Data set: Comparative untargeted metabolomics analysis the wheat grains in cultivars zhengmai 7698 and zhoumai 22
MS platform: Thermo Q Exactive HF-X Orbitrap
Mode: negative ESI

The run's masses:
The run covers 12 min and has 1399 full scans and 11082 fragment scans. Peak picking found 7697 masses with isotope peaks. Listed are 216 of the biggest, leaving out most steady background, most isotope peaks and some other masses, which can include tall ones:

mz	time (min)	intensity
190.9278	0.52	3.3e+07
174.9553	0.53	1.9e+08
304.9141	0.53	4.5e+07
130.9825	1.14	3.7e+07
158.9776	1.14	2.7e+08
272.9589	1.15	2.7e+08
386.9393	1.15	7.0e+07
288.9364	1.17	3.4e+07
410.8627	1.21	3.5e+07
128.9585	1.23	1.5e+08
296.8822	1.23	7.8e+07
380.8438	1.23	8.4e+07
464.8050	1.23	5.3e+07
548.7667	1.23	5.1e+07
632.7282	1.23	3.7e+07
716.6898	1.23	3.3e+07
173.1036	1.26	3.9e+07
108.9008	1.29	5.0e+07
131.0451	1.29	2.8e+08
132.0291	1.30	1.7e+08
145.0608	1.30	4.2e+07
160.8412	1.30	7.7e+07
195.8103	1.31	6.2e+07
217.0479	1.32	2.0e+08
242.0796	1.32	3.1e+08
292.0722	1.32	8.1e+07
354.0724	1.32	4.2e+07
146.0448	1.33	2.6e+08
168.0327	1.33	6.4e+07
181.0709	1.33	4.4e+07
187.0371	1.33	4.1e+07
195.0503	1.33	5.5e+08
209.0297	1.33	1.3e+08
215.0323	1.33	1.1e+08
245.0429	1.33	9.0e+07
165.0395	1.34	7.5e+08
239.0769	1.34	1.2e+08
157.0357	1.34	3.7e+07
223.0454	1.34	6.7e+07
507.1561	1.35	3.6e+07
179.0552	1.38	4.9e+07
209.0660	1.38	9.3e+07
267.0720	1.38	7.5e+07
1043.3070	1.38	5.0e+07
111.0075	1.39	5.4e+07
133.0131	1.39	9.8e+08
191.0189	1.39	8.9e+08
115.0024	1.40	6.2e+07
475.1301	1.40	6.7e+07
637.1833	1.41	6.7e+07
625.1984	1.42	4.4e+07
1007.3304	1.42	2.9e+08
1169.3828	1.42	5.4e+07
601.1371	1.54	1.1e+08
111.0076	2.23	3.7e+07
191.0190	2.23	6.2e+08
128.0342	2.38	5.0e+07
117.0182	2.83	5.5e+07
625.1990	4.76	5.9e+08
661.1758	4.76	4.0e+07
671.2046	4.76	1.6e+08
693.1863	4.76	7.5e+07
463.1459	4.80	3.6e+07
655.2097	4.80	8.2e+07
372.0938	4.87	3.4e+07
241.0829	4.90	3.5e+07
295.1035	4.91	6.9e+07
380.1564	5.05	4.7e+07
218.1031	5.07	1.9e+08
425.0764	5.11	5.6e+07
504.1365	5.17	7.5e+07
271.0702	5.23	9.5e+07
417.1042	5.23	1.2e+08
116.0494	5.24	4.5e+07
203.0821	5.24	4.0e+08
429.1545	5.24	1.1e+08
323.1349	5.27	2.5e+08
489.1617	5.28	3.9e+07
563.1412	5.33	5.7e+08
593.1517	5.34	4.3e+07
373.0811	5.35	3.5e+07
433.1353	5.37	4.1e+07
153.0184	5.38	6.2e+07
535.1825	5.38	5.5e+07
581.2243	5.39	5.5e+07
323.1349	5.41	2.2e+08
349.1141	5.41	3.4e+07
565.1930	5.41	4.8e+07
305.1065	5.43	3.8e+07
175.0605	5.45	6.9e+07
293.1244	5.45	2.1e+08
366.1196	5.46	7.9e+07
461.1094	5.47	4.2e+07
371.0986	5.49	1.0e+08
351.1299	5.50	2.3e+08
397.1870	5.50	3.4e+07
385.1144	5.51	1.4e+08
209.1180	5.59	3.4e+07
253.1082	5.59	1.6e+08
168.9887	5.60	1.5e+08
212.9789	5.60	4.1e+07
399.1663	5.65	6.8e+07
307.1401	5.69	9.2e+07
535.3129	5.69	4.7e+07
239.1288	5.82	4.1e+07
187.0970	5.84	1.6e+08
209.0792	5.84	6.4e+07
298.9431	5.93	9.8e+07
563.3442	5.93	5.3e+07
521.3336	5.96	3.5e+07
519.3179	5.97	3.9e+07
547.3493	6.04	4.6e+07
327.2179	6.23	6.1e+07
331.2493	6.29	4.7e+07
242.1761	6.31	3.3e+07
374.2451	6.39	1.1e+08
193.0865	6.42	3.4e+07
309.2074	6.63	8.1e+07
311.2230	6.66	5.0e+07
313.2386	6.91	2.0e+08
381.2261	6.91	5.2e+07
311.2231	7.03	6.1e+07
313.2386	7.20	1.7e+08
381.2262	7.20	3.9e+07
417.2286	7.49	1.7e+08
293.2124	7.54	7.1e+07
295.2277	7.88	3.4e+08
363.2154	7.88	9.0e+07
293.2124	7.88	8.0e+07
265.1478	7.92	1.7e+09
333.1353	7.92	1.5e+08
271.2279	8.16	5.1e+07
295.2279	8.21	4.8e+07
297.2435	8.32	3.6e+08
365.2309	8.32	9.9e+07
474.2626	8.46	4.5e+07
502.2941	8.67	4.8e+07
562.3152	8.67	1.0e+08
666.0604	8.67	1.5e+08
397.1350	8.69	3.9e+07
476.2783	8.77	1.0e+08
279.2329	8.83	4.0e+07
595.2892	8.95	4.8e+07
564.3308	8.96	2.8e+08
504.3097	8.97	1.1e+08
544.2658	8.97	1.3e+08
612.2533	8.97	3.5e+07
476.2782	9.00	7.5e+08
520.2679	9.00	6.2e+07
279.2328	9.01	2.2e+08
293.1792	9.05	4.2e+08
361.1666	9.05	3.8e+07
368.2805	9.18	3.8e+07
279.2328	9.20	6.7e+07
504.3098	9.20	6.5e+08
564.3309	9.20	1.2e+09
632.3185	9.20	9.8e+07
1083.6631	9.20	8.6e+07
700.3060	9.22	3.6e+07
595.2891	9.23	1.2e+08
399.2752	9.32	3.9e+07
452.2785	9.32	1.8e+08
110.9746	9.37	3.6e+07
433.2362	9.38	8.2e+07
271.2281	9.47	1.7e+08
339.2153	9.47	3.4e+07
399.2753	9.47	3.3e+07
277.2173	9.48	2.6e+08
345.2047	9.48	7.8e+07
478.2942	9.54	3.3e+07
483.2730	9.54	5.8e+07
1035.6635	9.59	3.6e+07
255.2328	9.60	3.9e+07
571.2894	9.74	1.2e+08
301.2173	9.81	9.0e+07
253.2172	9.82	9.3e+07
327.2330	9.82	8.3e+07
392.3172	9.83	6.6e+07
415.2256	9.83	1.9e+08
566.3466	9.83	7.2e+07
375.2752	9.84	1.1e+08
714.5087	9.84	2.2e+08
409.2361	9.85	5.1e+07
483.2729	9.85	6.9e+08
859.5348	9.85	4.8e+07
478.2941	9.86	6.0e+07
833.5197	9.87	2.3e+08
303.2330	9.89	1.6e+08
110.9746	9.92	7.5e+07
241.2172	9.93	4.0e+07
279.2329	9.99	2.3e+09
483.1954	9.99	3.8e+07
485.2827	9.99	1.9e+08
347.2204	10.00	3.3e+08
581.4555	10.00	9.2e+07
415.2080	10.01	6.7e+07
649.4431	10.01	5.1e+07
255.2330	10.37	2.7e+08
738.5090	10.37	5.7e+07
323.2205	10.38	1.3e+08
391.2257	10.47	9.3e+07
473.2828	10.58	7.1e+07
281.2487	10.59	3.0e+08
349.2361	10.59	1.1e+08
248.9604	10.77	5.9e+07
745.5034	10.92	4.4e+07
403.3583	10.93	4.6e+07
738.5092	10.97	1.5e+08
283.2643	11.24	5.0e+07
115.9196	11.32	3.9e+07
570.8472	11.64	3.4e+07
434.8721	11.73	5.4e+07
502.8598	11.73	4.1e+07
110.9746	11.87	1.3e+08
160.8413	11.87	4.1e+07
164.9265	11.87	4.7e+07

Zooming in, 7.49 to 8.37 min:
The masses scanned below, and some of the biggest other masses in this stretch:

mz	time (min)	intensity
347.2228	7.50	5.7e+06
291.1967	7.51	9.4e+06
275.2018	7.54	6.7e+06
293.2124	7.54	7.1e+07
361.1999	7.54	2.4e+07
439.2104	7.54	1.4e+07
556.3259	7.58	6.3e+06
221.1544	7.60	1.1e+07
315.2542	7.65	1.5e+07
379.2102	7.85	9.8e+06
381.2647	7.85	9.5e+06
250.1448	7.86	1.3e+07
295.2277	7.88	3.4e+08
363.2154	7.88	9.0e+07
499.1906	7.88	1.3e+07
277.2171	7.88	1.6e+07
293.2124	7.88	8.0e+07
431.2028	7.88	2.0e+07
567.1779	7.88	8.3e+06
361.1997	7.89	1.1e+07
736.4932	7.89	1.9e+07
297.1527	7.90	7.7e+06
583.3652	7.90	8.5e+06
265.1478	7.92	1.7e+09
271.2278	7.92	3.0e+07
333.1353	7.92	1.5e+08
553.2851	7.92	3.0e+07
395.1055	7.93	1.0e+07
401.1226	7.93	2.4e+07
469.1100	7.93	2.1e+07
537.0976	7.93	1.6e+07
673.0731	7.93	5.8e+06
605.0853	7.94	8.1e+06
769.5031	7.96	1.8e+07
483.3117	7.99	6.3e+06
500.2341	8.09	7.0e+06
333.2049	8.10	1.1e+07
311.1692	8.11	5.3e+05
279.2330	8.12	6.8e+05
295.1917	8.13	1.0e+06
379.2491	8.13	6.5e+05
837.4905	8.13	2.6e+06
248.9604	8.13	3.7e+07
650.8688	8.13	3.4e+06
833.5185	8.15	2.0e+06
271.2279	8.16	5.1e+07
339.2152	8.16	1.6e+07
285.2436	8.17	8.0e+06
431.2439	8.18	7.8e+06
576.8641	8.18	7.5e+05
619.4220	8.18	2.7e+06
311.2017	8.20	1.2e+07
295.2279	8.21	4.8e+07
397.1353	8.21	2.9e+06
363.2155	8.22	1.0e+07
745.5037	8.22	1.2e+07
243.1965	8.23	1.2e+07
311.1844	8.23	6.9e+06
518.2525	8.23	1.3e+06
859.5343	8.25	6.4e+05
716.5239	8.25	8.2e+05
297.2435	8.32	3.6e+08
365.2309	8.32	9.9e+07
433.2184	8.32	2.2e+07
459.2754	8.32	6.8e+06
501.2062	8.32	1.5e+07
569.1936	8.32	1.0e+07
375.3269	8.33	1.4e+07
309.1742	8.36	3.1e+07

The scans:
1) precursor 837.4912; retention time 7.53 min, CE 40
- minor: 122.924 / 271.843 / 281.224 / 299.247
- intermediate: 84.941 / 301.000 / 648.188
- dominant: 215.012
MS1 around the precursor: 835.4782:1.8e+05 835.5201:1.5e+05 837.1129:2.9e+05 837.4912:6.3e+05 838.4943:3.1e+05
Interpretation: Tentative composition C43H75NaO12P-. Another ion of the same compound would help confirm this.

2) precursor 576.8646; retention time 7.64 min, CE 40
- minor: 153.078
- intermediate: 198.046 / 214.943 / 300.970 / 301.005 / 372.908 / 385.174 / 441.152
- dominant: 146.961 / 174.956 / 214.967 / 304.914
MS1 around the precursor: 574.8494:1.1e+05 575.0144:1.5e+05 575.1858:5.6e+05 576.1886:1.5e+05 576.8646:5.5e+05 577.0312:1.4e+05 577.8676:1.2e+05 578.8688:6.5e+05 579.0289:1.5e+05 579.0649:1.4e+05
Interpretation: Reads as inorganic or metal-containing ion.

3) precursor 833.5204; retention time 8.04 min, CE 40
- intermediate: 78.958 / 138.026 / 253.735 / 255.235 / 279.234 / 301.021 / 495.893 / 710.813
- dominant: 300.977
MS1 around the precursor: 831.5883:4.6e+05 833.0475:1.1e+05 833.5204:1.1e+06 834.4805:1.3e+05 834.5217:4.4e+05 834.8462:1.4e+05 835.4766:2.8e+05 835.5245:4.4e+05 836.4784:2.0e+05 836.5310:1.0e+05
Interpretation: Tentative composition C43H78O13P-. This scan alone may not settle the call.

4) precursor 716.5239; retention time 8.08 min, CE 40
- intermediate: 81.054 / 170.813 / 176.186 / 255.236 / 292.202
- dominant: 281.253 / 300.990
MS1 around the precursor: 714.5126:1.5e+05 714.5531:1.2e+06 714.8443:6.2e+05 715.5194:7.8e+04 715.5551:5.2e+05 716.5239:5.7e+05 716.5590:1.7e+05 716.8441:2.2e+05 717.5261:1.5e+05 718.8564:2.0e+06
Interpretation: Tentative composition C39H75NO8P-. Some main peaks are unassigned, so the spectrum may be mixed.

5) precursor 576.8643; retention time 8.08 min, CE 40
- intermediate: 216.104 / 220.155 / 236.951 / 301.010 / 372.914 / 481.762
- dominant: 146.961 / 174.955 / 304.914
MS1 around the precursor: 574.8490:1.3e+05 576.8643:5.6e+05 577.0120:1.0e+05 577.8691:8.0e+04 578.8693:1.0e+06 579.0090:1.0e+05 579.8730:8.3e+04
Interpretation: Reads as inorganic or metal-containing ion.

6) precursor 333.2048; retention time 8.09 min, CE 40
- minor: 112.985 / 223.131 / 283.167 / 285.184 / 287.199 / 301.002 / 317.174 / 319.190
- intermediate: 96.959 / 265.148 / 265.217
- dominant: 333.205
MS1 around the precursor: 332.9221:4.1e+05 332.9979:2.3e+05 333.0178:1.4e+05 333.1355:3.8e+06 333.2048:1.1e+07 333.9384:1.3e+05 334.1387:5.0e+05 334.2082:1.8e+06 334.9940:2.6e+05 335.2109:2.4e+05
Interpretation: Tentative composition C20H29O4-.

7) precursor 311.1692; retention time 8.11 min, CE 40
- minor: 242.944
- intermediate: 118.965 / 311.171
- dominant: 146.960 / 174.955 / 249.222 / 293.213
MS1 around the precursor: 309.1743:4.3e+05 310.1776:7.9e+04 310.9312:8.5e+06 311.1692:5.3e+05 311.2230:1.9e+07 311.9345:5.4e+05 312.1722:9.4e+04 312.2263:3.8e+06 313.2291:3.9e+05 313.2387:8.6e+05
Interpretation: Tentative composition C17H27O3S-. Some main peaks are unassigned, so the spectrum may be mixed. The spectrum may be mixed.

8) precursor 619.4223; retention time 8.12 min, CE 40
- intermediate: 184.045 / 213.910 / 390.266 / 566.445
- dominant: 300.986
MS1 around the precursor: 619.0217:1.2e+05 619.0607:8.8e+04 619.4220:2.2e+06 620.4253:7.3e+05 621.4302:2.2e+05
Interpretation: Tentative composition C36H59O8-. This scan alone may not settle the call. Some main peaks are unassigned, so the spectrum may be mixed.

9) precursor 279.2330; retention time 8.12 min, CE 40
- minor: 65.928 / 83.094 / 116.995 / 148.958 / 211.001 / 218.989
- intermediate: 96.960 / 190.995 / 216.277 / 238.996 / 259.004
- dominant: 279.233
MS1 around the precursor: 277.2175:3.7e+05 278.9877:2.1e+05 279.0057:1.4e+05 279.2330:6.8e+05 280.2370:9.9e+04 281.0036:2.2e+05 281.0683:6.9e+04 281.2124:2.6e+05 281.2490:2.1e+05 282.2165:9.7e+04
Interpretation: Ion formula C18H31O2-; adduct and structure open. May be an in-source fragment.

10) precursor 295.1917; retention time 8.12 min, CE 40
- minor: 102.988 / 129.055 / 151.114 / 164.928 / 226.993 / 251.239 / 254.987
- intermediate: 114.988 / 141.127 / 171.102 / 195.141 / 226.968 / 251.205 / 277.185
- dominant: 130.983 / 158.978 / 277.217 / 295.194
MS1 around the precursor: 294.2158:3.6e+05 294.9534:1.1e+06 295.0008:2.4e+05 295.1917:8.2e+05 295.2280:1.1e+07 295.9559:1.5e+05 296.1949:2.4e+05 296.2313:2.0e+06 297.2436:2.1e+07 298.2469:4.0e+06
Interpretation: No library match. No formula scored well. The spectrum may be mixed.

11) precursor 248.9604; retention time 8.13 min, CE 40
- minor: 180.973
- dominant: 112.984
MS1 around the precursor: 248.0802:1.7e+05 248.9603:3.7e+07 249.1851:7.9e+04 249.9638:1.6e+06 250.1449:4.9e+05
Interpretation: Likely salt cluster ion: C4O4F6Na-.

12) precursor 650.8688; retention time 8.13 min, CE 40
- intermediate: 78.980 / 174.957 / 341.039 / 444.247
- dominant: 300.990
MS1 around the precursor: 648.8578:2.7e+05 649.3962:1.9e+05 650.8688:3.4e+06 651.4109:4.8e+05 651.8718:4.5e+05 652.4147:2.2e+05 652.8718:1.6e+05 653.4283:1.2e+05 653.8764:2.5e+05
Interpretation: Reads as inorganic or metal-containing ion. This scan alone may not settle the call.

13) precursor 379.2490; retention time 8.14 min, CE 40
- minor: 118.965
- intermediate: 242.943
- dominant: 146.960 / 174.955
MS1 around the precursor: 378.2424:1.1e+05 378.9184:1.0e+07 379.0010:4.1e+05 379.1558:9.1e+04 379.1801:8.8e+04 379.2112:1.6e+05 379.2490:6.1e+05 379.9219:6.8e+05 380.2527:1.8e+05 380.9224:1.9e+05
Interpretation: Tentative composition C22H35O5-. Some main peaks are unassigned, so the spectrum may be mixed. The spectrum may be mixed.

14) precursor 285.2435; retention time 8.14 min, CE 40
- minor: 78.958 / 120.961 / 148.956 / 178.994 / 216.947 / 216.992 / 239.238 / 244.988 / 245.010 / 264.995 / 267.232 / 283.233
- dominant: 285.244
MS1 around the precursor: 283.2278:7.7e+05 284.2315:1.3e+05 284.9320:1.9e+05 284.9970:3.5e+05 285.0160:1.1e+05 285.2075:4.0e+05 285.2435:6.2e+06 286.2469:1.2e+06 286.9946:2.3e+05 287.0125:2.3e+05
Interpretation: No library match. No formula scored well. Neutral losses: H2O to 267.232, CH2O2 to 239.238.

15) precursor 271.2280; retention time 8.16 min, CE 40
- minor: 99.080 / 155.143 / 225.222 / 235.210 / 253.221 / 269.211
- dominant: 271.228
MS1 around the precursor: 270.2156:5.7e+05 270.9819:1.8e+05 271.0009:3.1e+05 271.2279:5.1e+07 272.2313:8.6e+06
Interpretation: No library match. No formula scored well. Neutral losses: CH2O2 to 225.222.

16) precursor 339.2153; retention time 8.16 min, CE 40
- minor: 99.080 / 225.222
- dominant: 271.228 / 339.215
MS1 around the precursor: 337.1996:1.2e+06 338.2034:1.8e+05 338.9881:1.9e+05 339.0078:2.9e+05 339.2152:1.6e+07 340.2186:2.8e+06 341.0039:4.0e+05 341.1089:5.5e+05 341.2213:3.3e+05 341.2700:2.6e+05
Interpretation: Ion formula C17H32NaO5-; adduct and structure open. Another ion of the same compound would help confirm this.

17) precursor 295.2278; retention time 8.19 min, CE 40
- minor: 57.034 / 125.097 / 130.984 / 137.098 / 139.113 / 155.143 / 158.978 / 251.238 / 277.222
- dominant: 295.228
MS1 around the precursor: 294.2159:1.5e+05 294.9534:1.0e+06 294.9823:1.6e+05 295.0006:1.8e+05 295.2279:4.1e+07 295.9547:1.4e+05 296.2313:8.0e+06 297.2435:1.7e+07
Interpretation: Ion formula C18H31O3-; adduct and structure open.

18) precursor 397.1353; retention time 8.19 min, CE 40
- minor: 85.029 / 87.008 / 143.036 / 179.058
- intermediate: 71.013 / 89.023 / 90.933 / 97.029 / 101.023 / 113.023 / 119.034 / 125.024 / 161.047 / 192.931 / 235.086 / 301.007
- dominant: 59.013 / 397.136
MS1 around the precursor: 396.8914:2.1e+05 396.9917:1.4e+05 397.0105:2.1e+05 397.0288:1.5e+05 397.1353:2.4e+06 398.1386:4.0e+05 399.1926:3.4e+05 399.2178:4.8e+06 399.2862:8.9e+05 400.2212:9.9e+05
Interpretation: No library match. No formula scored well.

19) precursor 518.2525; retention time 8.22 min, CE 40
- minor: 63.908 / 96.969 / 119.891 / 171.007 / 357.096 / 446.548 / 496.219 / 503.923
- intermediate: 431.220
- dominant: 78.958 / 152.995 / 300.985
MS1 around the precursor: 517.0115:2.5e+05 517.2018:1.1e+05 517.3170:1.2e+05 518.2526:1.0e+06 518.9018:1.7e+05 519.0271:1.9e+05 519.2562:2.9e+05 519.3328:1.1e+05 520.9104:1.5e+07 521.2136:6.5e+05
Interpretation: Ion formula C24H41NO9P-; adduct and structure open. Class: Glycerophospholipids. This scan alone may not settle the call.
Peak formulas, by exact mass: m/z 152.995 C3H6O5P- | m/z 96.969 H2O4P- | m/z 78.958 O3P-

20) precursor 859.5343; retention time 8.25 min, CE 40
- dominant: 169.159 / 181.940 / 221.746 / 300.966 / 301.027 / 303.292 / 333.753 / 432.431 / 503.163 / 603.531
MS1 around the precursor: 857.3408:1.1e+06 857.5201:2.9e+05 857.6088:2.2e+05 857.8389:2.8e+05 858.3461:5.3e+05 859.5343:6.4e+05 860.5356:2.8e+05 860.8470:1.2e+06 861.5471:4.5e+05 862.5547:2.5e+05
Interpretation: Tentative composition C45H80O13P-. This scan alone may not settle the call. Some main peaks are unassigned, so the spectrum may be mixed.

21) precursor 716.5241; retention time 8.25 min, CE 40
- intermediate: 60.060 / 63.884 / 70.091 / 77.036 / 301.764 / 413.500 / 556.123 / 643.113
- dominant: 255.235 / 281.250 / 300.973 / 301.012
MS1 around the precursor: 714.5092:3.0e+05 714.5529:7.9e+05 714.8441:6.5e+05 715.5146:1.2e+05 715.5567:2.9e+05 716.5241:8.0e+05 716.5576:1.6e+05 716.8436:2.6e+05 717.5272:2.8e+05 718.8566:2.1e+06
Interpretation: Ion formula C39H75NO8P-; adduct and structure open.

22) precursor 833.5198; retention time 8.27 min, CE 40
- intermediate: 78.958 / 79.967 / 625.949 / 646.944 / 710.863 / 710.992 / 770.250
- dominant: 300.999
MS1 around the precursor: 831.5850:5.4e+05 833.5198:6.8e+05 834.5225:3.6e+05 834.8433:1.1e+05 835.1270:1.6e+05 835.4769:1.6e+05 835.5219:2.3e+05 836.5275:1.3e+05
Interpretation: Ion formula C43H78O13P-; adduct and structure open. This scan alone may not settle the call.

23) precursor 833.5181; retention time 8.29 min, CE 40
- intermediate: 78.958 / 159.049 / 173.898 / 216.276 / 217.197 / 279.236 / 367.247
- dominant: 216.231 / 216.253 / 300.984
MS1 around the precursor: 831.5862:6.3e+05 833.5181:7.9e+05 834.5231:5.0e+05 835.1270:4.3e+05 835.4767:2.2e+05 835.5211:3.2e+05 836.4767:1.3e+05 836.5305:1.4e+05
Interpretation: Tentative composition C43H78O13P-. Some main peaks are unassigned, so the spectrum may be mixed.

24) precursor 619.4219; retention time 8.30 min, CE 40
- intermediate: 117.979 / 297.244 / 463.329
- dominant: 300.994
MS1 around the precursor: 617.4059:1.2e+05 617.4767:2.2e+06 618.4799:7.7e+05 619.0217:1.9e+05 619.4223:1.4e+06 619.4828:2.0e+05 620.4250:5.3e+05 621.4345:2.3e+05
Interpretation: Tentative composition C36H59O8-. This scan alone may not settle the call. Some main peaks are unassigned, so the spectrum may be mixed.

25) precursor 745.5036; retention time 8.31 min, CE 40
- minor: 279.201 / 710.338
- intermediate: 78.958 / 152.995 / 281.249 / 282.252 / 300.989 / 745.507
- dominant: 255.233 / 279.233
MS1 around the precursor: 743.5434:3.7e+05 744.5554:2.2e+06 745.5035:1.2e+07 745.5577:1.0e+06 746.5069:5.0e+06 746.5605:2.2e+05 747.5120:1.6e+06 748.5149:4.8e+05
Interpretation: Level 3: PG 16:0_18:2 | C40H75O10P | [M-H]-.
Peak formulas, by exact mass: m/z 152.995 C3H6O5P- | m/z 78.958 O3P-

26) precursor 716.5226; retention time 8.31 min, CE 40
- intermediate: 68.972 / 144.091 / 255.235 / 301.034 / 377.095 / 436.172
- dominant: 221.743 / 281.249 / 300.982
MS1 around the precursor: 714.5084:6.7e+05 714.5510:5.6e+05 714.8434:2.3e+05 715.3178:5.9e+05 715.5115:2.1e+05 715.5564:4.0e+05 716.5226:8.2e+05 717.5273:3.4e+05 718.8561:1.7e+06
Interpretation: Tentative composition C39H75NO8P-.

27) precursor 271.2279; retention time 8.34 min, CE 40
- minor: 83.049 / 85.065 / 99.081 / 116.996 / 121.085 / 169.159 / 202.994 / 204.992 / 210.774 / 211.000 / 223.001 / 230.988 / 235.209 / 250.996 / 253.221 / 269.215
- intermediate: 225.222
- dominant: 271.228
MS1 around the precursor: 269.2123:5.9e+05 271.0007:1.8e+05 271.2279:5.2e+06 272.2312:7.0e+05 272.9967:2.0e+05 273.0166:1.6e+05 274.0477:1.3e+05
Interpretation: Ion formula C16H31O3-; adduct and structure open.

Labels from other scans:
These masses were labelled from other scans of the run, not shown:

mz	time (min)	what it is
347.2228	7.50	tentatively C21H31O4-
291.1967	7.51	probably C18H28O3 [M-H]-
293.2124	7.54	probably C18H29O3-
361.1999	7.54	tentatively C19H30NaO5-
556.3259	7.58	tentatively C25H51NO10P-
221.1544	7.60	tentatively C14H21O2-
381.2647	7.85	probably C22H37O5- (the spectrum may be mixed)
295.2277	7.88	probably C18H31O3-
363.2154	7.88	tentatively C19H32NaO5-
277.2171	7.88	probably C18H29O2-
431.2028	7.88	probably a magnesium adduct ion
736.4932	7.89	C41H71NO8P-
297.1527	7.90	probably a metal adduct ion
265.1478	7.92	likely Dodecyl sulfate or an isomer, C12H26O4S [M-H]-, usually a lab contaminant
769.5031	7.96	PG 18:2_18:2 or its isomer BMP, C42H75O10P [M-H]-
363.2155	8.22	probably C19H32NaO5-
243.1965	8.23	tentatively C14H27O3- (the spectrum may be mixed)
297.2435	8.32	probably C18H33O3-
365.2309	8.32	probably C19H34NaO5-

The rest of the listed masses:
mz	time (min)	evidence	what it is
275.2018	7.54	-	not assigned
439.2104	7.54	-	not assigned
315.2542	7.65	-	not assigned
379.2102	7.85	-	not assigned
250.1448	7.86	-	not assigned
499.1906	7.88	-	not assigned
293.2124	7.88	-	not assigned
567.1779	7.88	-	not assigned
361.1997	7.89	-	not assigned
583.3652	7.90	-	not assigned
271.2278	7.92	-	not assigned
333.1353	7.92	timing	probably [M-H+HCOONa]- of the molecule that gives 265.1478 (likely Dodecyl sulfate or an isomer), usually a lab contaminant
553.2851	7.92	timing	probably [2M+Na-2H]- of the molecule that gives 265.1478 (likely Dodecyl sulfate or an isomer), usually a lab contaminant
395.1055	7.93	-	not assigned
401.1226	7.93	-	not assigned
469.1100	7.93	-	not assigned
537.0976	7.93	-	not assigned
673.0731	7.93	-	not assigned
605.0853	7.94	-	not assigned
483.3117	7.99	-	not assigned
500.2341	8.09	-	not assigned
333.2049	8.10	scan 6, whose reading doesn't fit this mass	not assigned
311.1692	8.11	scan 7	tentatively C17H27O3S- (the spectrum may be mixed)
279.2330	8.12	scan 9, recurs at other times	probably C18H31O2- (perhaps background, or a peak's tail)
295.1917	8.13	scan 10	not assigned
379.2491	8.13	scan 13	tentatively C22H35O5- (the spectrum may be mixed)
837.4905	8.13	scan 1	tentatively C43H75NaO12P-
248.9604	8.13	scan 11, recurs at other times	probably a salt cluster ion (perhaps background, or a peak's tail)
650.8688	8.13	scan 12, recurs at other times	probably an inorganic or metal-containing ion (perhaps background, or a peak's tail)
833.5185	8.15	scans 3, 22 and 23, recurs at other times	tentatively C43H78O13P- (perhaps background, or a peak's tail)
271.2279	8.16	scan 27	probably C16H31O3-
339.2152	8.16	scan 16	probably C17H32NaO5-
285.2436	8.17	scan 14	not assigned
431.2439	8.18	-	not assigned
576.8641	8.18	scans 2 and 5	probably an inorganic or metal-containing ion
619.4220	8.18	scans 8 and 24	tentatively C36H59O8- (the spectrum may be mixed)
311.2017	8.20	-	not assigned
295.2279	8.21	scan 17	probably C18H31O3-
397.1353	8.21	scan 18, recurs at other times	not assigned (perhaps background, or a peak's tail)
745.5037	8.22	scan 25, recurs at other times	PG 16:0_18:2 or its isomer BMP, C40H75O10P [M-H]- (perhaps background, or a peak's tail)
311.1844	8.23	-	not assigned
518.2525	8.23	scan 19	probably C24H41NO9P-
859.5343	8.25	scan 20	tentatively C45H80O13P- (the spectrum may be mixed)
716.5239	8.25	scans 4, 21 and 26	tentatively C39H75NO8P- (the spectrum may be mixed)
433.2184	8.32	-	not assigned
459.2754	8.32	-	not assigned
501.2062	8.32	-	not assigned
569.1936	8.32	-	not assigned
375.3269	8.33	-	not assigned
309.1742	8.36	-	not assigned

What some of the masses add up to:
- At 7.92 min, 3 masses probably come from one molecule, likely Dodecyl sulfate or an isomer (C12H26O4S), usually a lab contaminant: 265.1478 [M-H]-, 333.1353 [M-H+HCOONa]- and 553.2851 [2M+Na-2H]-.